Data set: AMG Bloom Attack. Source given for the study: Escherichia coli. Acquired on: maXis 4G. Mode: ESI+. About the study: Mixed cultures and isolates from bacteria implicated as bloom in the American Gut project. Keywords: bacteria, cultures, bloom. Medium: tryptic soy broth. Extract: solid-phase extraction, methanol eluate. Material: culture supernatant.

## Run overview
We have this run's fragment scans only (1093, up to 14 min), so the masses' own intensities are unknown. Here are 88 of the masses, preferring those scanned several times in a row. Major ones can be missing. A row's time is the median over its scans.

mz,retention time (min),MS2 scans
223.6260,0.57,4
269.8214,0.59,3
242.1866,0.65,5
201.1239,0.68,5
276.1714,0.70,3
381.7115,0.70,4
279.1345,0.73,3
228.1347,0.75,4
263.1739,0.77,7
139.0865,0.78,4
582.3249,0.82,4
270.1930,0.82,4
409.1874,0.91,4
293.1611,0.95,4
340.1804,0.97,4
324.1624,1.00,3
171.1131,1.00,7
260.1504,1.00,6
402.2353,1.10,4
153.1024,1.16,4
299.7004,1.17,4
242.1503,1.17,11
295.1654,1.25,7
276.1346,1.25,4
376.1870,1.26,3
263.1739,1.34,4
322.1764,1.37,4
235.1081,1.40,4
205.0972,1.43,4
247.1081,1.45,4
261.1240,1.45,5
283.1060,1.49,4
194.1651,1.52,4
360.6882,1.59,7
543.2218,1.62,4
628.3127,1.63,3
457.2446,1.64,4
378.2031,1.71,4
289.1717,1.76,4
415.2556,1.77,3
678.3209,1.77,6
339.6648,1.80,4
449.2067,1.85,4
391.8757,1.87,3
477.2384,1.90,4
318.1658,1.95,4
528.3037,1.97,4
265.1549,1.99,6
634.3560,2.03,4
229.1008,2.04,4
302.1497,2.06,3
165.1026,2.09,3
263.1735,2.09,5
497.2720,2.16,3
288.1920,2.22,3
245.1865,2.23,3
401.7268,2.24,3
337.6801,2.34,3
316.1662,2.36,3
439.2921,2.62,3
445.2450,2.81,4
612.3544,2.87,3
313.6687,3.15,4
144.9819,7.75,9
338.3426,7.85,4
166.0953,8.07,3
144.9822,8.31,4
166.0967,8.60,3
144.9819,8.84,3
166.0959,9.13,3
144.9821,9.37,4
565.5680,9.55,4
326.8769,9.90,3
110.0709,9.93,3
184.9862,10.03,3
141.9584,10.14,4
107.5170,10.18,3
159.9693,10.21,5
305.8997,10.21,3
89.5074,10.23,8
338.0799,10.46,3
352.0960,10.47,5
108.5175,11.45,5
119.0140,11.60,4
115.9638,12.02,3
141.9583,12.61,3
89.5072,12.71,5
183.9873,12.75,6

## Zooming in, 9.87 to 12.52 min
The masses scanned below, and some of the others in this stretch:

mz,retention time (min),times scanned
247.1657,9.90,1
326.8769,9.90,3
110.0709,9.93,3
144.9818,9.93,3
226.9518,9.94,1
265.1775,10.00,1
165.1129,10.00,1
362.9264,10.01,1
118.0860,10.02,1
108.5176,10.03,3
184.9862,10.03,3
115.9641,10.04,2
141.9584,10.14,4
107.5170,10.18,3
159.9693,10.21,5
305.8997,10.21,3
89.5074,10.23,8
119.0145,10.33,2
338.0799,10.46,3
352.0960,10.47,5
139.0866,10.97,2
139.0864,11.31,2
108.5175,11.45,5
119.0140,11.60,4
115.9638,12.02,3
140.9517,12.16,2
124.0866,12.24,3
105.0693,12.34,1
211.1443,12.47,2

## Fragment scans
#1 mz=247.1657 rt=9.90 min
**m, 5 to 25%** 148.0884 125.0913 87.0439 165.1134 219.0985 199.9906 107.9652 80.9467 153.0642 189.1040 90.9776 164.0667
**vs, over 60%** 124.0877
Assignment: Tentative composition C12H19N6+. This scan alone may not settle the call.
Peak assignments:
165.1134: C8H13N4+ loss of C4H6N2
124.0877: C6H10N3+

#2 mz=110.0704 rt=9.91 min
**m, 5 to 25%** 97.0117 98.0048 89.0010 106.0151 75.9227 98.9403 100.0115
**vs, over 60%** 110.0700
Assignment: Tentative composition C5H8N3+. This scan alone may not settle the call.

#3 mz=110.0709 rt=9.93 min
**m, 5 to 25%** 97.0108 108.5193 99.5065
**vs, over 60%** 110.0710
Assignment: The ion is C5H8N3+. This scan alone may not settle the call.

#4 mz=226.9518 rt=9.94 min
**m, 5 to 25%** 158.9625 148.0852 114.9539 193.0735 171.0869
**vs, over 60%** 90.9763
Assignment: Reads as salt cluster ion.

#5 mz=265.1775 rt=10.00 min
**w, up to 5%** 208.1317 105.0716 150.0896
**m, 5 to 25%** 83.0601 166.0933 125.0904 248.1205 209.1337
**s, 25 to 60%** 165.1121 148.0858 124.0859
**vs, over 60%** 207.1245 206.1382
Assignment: Tentative composition C12H21N6O+. This ion alone may not settle the call.
Peak assignments:
207.1245: C10H15N4O+ loss of C2H6N2
206.1382: C10H16N5+ loss of C2H5NO
165.1121: C8H13N4+
148.0858: C8H10N3+
124.0859: C6H10N3+
83.0601: C4H7N2+

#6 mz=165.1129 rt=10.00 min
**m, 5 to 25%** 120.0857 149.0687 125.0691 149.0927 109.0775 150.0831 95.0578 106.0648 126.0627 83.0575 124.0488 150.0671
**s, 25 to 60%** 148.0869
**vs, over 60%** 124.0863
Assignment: The ion is C8H13N4+. This scan alone may not settle the call.
Peak assignments:
148.0869: C8H10N3+ loss of NH3
124.0863: C6H10N3+ loss of C2H3N
106.0648: C7H8N+ loss of CH5N3

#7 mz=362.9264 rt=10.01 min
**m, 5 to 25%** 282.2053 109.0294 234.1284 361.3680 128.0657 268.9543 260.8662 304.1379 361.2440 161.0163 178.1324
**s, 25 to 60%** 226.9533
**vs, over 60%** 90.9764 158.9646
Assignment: Reads as salt cluster ion.

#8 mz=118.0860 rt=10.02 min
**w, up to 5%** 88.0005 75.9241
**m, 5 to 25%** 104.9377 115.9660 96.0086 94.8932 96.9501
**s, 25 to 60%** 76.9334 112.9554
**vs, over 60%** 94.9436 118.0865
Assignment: Tentative composition C5H12NO2+. This scan alone may not settle the call. Much of the strong signal is not assigned to this ion.

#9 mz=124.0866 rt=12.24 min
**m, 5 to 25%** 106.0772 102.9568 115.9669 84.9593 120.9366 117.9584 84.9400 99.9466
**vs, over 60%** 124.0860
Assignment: Tentative composition C6H10N3+. This scan alone may not settle the call.

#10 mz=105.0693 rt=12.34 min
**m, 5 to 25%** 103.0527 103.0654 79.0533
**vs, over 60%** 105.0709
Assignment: The ion is C8H9+. This scan alone may not settle the call.

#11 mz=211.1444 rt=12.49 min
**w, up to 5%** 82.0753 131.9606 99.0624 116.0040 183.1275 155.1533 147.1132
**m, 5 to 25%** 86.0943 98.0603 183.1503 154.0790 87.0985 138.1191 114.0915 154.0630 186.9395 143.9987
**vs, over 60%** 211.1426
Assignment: Tentative composition C11H19N2O2+.

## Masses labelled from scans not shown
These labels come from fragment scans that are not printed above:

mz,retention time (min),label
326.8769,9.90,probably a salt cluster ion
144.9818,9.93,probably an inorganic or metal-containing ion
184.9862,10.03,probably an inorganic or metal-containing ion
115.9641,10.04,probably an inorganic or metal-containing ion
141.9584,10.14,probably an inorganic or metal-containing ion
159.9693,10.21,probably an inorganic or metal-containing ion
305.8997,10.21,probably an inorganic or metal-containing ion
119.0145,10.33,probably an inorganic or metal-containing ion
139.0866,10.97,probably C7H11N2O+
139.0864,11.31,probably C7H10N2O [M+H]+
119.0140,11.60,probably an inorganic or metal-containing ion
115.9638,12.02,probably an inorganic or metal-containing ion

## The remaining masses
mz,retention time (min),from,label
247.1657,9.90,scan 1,tentatively C12H19N6+
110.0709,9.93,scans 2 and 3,tentatively C5H8N3+
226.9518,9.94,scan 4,probably a salt cluster ion
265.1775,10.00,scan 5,tentatively C12H21N6O+
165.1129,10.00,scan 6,probably C8H13N4+
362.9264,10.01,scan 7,probably a salt cluster ion
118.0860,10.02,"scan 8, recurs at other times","tentatively C5H12NO2+ (the spectrum may be mixed) (perhaps background, or a peak's tail)"
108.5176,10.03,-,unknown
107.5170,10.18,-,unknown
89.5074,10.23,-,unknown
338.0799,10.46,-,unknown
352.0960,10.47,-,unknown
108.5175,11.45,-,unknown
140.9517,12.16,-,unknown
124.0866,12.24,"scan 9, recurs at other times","tentatively C6H10N3+ (perhaps background, or a peak's tail)"
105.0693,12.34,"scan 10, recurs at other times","probably C8H9+ (perhaps background, or a peak's tail)"
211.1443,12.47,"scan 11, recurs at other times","tentatively C11H19N2O2+ (perhaps background, or a peak's tail)"